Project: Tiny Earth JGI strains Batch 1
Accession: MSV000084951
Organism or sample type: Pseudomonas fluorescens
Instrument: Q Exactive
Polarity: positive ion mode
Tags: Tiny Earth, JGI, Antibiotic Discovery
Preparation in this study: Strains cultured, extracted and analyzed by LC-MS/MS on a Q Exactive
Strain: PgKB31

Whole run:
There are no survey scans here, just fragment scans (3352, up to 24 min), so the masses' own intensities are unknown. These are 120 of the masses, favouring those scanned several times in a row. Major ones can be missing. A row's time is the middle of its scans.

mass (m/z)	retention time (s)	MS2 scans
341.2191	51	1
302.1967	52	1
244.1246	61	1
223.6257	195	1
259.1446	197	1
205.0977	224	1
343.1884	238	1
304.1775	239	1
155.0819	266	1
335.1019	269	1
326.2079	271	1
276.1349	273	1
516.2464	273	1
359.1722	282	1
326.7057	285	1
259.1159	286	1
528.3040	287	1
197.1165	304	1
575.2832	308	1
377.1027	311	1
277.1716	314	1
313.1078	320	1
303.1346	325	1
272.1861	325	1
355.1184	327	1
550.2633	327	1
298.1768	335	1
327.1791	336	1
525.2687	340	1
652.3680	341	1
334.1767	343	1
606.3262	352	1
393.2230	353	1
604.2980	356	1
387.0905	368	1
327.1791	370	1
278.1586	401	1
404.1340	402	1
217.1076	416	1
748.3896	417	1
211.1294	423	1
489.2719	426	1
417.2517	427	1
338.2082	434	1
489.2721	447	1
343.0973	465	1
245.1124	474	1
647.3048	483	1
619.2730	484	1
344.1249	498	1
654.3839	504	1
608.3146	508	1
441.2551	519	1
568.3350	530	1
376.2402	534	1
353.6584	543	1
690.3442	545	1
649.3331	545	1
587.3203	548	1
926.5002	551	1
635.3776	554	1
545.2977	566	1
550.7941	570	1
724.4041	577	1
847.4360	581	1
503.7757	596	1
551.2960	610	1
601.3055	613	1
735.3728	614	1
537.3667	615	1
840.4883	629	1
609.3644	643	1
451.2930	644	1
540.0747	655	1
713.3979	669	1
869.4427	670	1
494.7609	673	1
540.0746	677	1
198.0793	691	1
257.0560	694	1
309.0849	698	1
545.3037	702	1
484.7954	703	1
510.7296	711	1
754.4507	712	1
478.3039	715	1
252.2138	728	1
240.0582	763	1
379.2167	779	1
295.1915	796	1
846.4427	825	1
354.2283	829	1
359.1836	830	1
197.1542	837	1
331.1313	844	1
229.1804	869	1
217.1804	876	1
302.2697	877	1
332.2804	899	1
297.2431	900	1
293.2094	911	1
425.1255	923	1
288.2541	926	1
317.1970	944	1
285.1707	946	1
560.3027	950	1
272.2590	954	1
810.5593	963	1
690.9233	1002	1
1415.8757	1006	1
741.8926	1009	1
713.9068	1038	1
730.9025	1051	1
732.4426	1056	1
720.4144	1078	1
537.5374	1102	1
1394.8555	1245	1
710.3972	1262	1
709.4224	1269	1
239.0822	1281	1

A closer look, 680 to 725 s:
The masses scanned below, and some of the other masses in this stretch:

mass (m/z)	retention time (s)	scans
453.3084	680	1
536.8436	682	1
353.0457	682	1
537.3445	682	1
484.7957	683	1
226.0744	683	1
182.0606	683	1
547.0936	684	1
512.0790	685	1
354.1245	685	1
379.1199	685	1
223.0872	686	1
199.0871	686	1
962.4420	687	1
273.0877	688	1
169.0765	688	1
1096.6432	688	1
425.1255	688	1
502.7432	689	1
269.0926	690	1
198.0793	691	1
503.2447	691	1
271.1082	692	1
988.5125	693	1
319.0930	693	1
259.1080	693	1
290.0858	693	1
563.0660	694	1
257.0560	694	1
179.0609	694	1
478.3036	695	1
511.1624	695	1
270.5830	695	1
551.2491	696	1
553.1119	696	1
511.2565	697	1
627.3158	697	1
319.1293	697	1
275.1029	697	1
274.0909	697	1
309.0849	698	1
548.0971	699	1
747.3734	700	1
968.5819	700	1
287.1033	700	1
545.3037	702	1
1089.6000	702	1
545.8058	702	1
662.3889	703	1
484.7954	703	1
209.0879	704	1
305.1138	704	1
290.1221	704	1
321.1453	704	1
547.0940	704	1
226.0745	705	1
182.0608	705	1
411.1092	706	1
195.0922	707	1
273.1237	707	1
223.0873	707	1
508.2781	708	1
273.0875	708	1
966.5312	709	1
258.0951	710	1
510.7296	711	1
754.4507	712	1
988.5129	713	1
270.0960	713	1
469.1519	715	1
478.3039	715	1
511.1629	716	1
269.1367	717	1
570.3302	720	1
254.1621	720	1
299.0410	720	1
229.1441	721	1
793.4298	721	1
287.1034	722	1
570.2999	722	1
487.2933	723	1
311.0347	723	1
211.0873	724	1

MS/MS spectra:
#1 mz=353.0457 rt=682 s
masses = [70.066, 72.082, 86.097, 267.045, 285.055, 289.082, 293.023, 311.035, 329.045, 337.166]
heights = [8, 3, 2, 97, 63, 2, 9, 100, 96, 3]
Losses from the precursor: C2H2O to 311.035, C3H2O3 to 267.045. Formula: undetermined. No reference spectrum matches.

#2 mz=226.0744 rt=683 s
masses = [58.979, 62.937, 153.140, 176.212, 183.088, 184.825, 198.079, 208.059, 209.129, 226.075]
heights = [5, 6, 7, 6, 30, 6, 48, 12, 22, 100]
Losses from the precursor: CO to 198.079. Formula: undetermined. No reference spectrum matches.

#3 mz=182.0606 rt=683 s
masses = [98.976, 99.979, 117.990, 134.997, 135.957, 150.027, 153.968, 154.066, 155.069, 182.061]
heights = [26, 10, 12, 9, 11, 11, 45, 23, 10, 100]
Ion formula probably C12H8NO+. Another ion of the same compound would help confirm this.

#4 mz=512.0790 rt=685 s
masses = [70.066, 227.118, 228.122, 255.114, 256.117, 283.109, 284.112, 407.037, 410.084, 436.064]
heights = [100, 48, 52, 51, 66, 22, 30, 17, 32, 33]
Formula: undetermined. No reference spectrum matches.

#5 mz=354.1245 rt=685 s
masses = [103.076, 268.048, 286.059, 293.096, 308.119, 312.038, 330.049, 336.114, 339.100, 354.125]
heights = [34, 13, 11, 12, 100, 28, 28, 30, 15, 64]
Ion formula probably C22H16N3O2+. Confidence 0.80.
Annotated peaks:
- m/z 293.096 C20H11N3+•
- m/z 308.119 C21H14N3+ (loss of CH2O2)
- m/z 336.114 C22H14N3O+ (loss of H2O)
- m/z 354.125 C22H16N3O2+ precursor

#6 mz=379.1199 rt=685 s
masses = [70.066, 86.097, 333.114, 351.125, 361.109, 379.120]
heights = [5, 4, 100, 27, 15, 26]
Losses from the precursor: H2O to 361.109, CO to 351.125, CH2O2 to 333.114. Ranked ion formulas (unconfirmed): C23H15N4O2+, score 0.78. The first would be C23H14N4O2 as [M+H]+. Under C23H15N4O2+: fragment formulas: 361.109 C23H13N4O+, 351.125 C22H15N4O+, 333.114 C22H13N4+. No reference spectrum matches.

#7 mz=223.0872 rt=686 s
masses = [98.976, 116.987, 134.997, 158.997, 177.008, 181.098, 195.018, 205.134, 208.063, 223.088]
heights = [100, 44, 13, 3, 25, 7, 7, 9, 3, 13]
Ion formula C14H11N2O+; adduct and structure open. Another ion of the same compound would help confirm this. Some main peaks are unassigned, so the spectrum may be mixed.

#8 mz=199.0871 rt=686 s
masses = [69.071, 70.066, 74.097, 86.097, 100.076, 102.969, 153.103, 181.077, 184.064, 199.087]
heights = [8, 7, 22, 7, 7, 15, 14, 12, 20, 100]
Ion C12H11N2O+, likely [M+H]+ of C12H10N2O; structure open.

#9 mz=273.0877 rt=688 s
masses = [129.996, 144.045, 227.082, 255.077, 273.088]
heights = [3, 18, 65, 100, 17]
Ion C14H13N2O4+, likely [M+H]+ of C14H12N2O4; structure open. Confidence 0.86.
Annotated peaks:
- m/z 144.045 C9H6NO+ (loss of C5H7NO3)
- m/z 227.082 C13H11N2O2+ (loss of CH2O2)
- m/z 255.077 C14H11N2O3+ (loss of H2O)
- m/z 273.088 C14H13N2O4+ precursor

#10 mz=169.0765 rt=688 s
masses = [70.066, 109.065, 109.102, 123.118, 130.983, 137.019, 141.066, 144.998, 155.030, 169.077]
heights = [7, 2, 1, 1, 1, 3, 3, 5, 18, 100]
Formula: undetermined. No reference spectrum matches.

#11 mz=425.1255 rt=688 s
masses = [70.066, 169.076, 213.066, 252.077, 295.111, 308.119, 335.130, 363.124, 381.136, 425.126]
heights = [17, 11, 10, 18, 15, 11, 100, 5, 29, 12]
Ion formula probably C24H17N4O4+. Confidence 0.61.
Annotated peaks:
- m/z 169.076 C11H9N2+
- m/z 213.066 C12H9N2O2+
- m/z 252.077 C14H10N3O2+ (loss of C10H7NO2)
- m/z 295.111 C20H13N3+•
- m/z 308.119 C21H14N3+ (loss of C3H3NO4)
- m/z 335.130 C22H15N4+ (loss of C2H2O4)
- m/z 381.136 C23H17N4O2+ (loss of CO2)
- m/z 425.126 C24H17N4O4+ precursor
Ranked candidates for C24H16N4O4 [M+H]+:
- O=C(O)c1ccc2c(n1)-c1nc3nc4c(cc3cc1CC2)CCc1ccc(C(=O)O)nc1-4 0.06
- 2-(23,24-dihydroporphyrin-5-ylmethylidene)propanedioic acid, O=C(O)C(=Cc1c2nc(cc3ccc(cc4ccc(cc5nc1C=C5)[nH]4)[nH]3)C=C2)C(=O)O 0.05
- O=C(O)C1=Cc2c([nH]c3ccccc23)C(c2nc(C(=O)O)cc3c2[nH]c2ccccc23)N1 (in silico) 0.04
- not listed 0.85

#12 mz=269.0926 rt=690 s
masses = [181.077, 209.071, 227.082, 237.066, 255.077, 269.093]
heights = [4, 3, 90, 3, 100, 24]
Ion C15H13N2O3+, likely [M+H]+ of C15H12N2O3; structure open. Confidence 1.00. Class: Harmala alkaloids.
Annotated peaks:
- m/z 181.077 C12H9N2+ (loss of C3H4O3)
- m/z 227.082 C13H11N2O2+ (loss of C2H2O)
- m/z 255.077 C14H11N2O3+ (loss of CH2)
- m/z 269.093 C15H13N2O3+ precursor
Ranked candidates for C15H12N2O3 [M+H]+:
- COC(=O)c1cc2c([nH]c3ccccc32)c(C(C)=O)n1 0.25
- COC(=O)c1cc2c([nH]c3ccccc32)c(C=CO)n1 (in silico) 0.05
- COC(=O)c1nc(C=O)c2[nH]c3ccccc3c2c1C 0.05
- not listed 0.65

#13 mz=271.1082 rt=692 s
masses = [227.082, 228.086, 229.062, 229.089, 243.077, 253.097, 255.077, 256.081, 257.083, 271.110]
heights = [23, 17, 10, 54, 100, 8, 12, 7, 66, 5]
Ion C15H15N2O3+, likely [M+H]+ of C15H14N2O3; structure open.

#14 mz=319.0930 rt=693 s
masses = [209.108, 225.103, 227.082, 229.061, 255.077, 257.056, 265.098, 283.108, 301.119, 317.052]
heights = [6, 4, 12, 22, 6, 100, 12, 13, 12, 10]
Ranked ion formulas (unconfirmed): C15H15N2O6+, score 0.48; C11H21NaO7P+, score 0.10. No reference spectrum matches.

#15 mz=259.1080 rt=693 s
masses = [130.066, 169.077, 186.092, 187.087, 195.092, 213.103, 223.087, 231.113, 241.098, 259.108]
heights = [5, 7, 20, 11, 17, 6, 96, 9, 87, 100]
Ion formula C14H15N2O3+; adduct and structure open. Confidence 0.90.
Annotated peaks:
- m/z 130.066 C9H8N+ (loss of C5H7NO3)
- m/z 169.077 C11H9N2+ (loss of C3H6O3)
- m/z 186.092 C12H12NO+ (loss of C2H3NO2)
- m/z 187.087 C11H11N2O+ (loss of C3H4O2)
- m/z 195.092 C13H11N2+ (loss of CH2O2 + H2O)
- m/z 213.103 C13H13N2O+ (loss of CH2O2)
- m/z 223.087 C14H11N2O+ (loss of 2 H2O)
- m/z 231.113 C13H15N2O2+ (loss of CO)
- m/z 241.098 C14H13N2O2+ (loss of H2O)
- m/z 259.108 C14H15N2O3+ precursor
Ranked candidates for C14H14N2O3 [M+H]+:
- CC(=O)C(=O)C(=O)NCCc1c[nH]c2ccccc12 (in silico) 0.08
- O=C1C(=Cc2ccccc2)NC(=O)C2(O)CCCN12 0.05
- 3-(1H-indol-3-yl)-2-(prop-2-enoylamino)propanoic acid, C=CC(=O)NC(Cc1c[nH]c2ccccc12)C(=O)O 0.04
- not listed 0.83

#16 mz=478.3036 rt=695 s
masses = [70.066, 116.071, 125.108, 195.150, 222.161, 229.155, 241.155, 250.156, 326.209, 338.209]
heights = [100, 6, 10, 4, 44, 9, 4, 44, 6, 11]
Ion C24H40N5O5+, likely [M+H]+ of C24H39N5O5; structure open. Confidence 0.90. Class: Polypeptides.
Annotated peaks:
- m/z 70.066 C4H8N+
- m/z 116.071 C5H10NO2+
- m/z 125.108 C7H13N2+
- m/z 222.161 C12H20N3O+
- m/z 229.155 C11H21N2O3+
- m/z 250.156 C13H20N3O2+
- m/z 326.209 C16H28N3O4+ (loss of C8H12N2O)
- m/z 338.209 C17H28N3O4+ (loss of C7H12N2O)

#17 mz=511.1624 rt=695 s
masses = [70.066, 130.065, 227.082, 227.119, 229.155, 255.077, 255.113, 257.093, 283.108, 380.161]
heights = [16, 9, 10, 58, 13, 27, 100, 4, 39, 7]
Low-mass fragments fit 130.065 C9H8N+. Ranked ion formulas (unconfirmed): C28H23N4O6+, score 0.39. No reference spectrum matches.

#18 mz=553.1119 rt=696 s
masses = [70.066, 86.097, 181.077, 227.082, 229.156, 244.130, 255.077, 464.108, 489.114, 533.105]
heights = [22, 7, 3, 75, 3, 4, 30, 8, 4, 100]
Losses from the precursor: HF to 533.105. Low-mass fragments fit 86.097 C5H12N+. Formula: undetermined. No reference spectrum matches.

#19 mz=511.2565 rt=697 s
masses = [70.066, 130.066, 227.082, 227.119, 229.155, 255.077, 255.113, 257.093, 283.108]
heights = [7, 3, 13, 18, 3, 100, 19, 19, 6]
Ion formula probably C27H35N4O6+. Confidence 0.67.
Annotated peaks:
- m/z 70.066 C4H8N+
- m/z 227.082 C13H11N2O2+
- m/z 227.119 C14H15N2O+
- m/z 255.077 C14H11N2O3+
- m/z 255.113 C15H15N2O2+
- m/z 257.093 C14H13N2O3+
- m/z 283.108 C16H15N2O3+
Ranked candidates for C27H34N4O6 [M+H]+:
- CNC(=O)Oc1cc(-c2ccc(OCC(CC(C)CN)C(=O)OC(C)(C)C)c(-c3ccno3)c2)ccn1 0.11
- not listed 0.89

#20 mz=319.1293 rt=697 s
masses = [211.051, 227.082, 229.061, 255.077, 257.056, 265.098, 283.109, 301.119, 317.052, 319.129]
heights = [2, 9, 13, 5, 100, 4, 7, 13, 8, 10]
Best formula C16H18N2O5 as [M+H]+; not identified further.
Annotated peaks:
- m/z 227.082 C13H11N2O2+ (loss of C3H8O3)
- m/z 229.061 C12H9N2O3+ (loss of C4H10O2)
- m/z 255.077 C14H11N2O3+
- m/z 257.056 C13H9N2O4+
- m/z 265.098 C16H13N2O2+ (loss of 3 H2O)
- m/z 283.109 C16H15N2O3+ (loss of 2 H2O)
- m/z 301.119 C16H17N2O4+ (loss of H2O)
- m/z 319.129 C16H19N2O5+ precursor

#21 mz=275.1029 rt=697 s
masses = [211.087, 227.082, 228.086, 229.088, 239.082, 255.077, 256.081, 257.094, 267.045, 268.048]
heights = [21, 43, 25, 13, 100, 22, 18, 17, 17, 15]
Losses from the precursor: 2 H2O to 239.082, CH2O2 + H2O to 211.087. Ranked ion formulas (unconfirmed): C14H15N2O4+, score 0.89. The first would be C14H14N2O4 as [M+H]+. Under C14H15N2O4+: assigned product ions: 239.082 C14H11N2O2+, 227.082 C13H11N2O2+, 211.087 C13H11N2O+. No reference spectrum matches.

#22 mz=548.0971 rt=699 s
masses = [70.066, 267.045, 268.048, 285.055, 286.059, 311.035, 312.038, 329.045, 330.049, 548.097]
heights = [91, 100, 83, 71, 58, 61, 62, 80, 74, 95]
Formula: undetermined. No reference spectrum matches.

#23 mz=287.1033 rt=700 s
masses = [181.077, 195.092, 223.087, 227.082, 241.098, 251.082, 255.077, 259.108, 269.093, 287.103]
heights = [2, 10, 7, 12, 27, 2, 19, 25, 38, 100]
Ion formula C15H15N2O4+; adduct and structure open. Confidence 1.00.
Annotated peaks:
- m/z 181.077 C12H9N2+ (loss of C3H6O4)
- m/z 195.092 C13H11N2+ (loss of C2H4O4)
- m/z 223.087 C14H11N2O+ (loss of CH2O2 + H2O)
- m/z 227.082 C13H11N2O2+ (loss of C2H4O2)
- m/z 241.098 C14H13N2O2+ (loss of CH2O2)
- m/z 251.082 C15H11N2O2+ (loss of 2 H2O)
- m/z 255.077 C14H11N2O3+ (loss of CH4O)
- m/z 259.108 C14H15N2O3+ (loss of CO)
- m/z 269.093 C15H13N2O3+ (loss of H2O)
- m/z 287.103 C15H15N2O4+ precursor

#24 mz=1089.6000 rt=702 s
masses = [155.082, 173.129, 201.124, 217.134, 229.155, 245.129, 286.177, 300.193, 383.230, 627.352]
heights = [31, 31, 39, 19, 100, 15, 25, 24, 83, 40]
Ion C55H81N10O13+, likely [M+H]+ of C55H80N10O13; structure open. Confidence 0.96.
Annotated peaks:
- m/z 155.082 C7H11N2O2+
- m/z 173.129 C8H17N2O2+
- m/z 201.124 C9H17N2O3+
- m/z 217.134 C13H17N2O+
- m/z 229.155 C11H21N2O3+
- m/z 245.129 C14H17N2O2+
- m/z 286.177 C13H24N3O4+
- m/z 300.193 C14H26N3O4+

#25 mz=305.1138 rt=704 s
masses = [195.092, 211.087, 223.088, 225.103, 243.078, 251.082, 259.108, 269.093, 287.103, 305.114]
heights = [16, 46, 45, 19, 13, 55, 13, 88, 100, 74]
Ion C15H17N2O5+, likely [M+H]+ of C15H16N2O5; structure open. Confidence 0.95.
Annotated peaks:
- m/z 195.092 C13H11N2+ (loss of C2H6O5)
- m/z 211.087 C13H11N2O+ (loss of C2H6O4)
- m/z 223.088 C14H11N2O+
- m/z 225.103 C14H13N2O+ (loss of CH4O4)
- m/z 243.078 C13H11N2O3+ (loss of C2H6O2)
- m/z 251.082 C15H11N2O2+ (loss of 3 H2O)
- m/z 259.108 C14H15N2O3+ (loss of CH2O2)
- m/z 269.093 C15H13N2O3+ (loss of 2 H2O)
- m/z 287.103 C15H15N2O4+ (loss of H2O)
- m/z 305.114 C15H17N2O5+ precursor

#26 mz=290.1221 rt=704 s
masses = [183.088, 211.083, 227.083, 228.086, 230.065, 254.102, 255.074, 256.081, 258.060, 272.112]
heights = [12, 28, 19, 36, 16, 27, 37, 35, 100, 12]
Losses from the precursor: H2O to 272.112, 2 H2O to 254.102. Formula: undetermined. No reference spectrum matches.

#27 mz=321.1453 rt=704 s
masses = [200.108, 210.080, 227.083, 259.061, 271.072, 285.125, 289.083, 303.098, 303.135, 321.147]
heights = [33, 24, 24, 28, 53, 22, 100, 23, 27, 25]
Ion formula C16H21N2O5+; adduct and structure open. A better scan would help confirm this. Confidence 0.93.
Annotated peaks:
- m/z 200.108 C13H14NO+ (loss of C3H7NO4)
- m/z 210.080 C13H10N2O+•
- m/z 227.083 C13H11N2O2+
- m/z 285.125 C16H17N2O3+ (loss of 2 H2O)
- m/z 303.135 C16H19N2O4+ (loss of H2O)
- m/z 321.147 C16H21N2O5+ precursor
Ranked candidates for C16H20N2O5 [M+H]+:
- CC1OC(c2ccccc2O)=NC1C(=O)NCCCCC(=O)O (in silico) 0.10
- not listed 0.90

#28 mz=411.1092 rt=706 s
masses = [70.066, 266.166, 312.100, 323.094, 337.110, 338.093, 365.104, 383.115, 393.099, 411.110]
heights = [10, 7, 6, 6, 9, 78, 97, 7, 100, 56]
Losses from the precursor: H2O to 393.099, CH2O2 to 365.104. Ranked ion formulas (unconfirmed): C19H19F3N2O3P+, score 0.69; C16H25Cl2N2O6+, score 0.13. The first would be C19H18F3N2O3P as [M+H]+. Under C19H19F3N2O3P+: assigned ions: 312.100 C19H13F3N+, 70.066 C4H8N+. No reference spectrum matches.

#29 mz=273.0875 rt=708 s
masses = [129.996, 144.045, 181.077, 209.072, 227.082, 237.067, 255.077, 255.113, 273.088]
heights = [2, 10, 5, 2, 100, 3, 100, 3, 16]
Ion C14H13N2O4+, likely [M+H]+ of C14H12N2O4; structure open. Confidence 0.86.
Annotated peaks:
- m/z 144.045 C9H6NO+ (loss of C5H7NO3)
- m/z 181.077 C12H9N2+ (loss of C2H4O4)
- m/z 227.082 C13H11N2O2+ (loss of CH2O2)
- m/z 255.077 C14H11N2O3+ (loss of H2O)
- m/z 273.088 C14H13N2O4+ precursor

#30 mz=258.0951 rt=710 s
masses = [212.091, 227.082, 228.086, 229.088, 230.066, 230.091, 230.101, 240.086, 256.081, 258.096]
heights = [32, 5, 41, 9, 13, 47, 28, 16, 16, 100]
Losses from the precursor: H2O to 240.086, CO to 230.101, CH2O to 228.086, CH2O2 to 212.091. Formula: undetermined. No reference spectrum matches.

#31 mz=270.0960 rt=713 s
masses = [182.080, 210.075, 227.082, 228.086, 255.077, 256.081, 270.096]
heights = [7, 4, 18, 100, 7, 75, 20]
Ion formula C15H13N2O3+; adduct and structure open. What was isolated is the M+1 isotope of that ion.

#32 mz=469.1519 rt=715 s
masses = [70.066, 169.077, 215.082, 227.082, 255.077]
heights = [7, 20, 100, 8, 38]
Ion formula probably C26H21N4O5+. Confidence 0.84.
Annotated peaks:
- m/z 70.066 C4H8N+
- m/z 169.077 C11H9N2+
- m/z 215.082 C12H11N2O2+
- m/z 227.082 C13H11N2O2+
- m/z 255.077 C14H11N2O3+

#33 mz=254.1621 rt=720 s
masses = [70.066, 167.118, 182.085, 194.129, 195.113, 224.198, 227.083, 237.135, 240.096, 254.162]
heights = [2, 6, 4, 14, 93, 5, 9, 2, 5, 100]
[M+H]+ of C11H19N5O2; a weak lead is Verpacamide A, NC(N)=NCCCC1NC(=O)C2CCCN2C1=O or something close to it. Confidence 0.59. Class: Carboxylic acids and derivatives.
Annotated peaks:
- m/z 167.118 C9H15N2O+ (loss of C2H5N3O)
- m/z 194.129 C10H16N3O+ (loss of CH4N2O)
- m/z 195.113 C10H15N2O2+ (loss of CH5N3)
- m/z 254.162 C11H20N5O2+ precursor

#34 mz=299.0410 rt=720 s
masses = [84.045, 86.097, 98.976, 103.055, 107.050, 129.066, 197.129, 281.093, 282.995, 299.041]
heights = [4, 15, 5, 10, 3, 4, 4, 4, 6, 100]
Low-mass fragments fit 107.050 C7H7O+. Formula: undetermined. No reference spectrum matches.

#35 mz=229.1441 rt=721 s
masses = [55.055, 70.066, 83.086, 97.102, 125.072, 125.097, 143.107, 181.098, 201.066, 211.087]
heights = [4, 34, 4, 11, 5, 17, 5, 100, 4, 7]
Losses from the precursor: C5H8O4 to 97.102. Low-mass fragments fit 143.107 C8H15O2+, 125.097 C8H13O+, 97.102 C7H13+. Formula: undetermined. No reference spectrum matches.

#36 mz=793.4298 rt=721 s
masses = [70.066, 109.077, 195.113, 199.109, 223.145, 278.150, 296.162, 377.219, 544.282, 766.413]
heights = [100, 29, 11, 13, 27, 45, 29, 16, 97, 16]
Low-mass fragments fit 109.077 C6H9N2+. Formula: undetermined. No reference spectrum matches.

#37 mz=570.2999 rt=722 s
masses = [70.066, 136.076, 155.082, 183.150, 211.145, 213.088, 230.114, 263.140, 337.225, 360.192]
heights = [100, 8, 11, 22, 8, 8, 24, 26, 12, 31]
Low-mass fragments fit 155.082 C7H11N2O2+, 136.076 C8H10NO+. Formula: undetermined. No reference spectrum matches.

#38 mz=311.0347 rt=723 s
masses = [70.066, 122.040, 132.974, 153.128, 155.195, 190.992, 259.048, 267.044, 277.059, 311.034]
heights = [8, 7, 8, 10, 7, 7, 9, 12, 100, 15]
Losses from the precursor: CO2 to 267.044. Formula: undetermined. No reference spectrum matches.

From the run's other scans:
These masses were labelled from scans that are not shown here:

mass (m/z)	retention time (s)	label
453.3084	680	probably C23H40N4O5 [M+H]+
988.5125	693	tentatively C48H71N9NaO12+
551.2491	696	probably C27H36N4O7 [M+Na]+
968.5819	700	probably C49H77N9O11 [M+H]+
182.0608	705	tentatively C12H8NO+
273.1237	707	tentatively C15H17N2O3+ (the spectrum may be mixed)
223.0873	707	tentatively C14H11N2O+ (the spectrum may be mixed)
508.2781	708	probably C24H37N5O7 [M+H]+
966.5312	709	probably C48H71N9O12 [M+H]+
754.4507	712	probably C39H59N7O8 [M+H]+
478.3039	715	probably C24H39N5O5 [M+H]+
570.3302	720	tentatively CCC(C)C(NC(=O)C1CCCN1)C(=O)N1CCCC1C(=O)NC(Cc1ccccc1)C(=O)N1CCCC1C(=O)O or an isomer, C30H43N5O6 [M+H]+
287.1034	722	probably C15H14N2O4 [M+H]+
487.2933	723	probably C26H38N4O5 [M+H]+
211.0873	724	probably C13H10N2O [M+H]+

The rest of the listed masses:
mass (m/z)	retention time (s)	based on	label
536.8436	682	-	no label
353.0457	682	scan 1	no label
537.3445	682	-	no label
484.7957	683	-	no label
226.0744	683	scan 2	no label
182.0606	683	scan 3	tentatively C12H8NO+
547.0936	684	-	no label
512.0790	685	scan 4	no label
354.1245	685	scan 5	tentatively C22H16N3O2+
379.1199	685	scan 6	no label
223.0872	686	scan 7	probably C14H11N2O+ (the spectrum may be mixed)
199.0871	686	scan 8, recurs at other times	probably C12H10N2O [M+H]+ (perhaps background, or a peak's tail)
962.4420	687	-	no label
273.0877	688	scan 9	probably C14H12N2O4 [M+H]+
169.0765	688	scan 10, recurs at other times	no label (perhaps background, or a peak's tail)
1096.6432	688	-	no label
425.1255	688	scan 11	tentatively C24H17N4O4+
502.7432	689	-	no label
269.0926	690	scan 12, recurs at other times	probably C15H12N2O3 [M+H]+ (perhaps background, or a peak's tail)
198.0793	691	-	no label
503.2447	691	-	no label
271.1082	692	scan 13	probably C15H14N2O3 [M+H]+
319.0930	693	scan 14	no label
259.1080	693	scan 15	C14H15N2O3+
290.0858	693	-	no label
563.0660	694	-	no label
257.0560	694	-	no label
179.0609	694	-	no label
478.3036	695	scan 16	probably C24H39N5O5 [M+H]+
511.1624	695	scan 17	no label
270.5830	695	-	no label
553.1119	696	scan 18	no label
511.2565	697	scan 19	tentatively C27H35N4O6+
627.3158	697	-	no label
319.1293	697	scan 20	probably C16H18N2O5 [M+H]+
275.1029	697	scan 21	no label
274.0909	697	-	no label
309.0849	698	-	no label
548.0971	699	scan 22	no label
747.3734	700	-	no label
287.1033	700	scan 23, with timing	probably [M+H-H2O]+ of the molecule that gives 305.1138 (C15H16N2O5)
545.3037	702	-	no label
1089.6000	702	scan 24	probably C55H80N10O13 [M+H]+
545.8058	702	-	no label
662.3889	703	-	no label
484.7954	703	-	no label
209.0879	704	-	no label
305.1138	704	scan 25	probably C15H16N2O5 [M+H]+
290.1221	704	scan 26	no label
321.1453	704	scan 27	probably C16H21N2O5+
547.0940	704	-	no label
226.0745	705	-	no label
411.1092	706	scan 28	no label
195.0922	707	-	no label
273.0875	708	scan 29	probably C14H12N2O4 [M+H]+
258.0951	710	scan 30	no label
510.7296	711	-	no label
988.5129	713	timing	probably [M+Na]+ of the molecule that gives 966.5312 (C48H71N9O12)
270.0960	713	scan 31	perhaps an isotope peak of C15H13N2O3+
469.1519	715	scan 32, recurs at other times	tentatively C26H21N4O5+ (perhaps background, or a peak's tail)
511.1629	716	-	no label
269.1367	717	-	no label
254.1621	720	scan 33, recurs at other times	tentatively Verpacamide A or an isomer, C11H19N5O2 [M+H]+ (perhaps background, or a peak's tail)
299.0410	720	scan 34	no label
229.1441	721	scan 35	no label
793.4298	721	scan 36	no label
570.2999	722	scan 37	no label
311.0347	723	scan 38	no label

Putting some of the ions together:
- At 704 s, 2 masses probably come from one molecule, C15H16N2O5: 305.1138 [M+H]+ and 287.1033 [M+H-H2O]+.
- At 709 s, 2 masses probably come from one molecule, C48H71N9O12: 966.5312 [M+H]+ and 988.5129 [M+Na]+.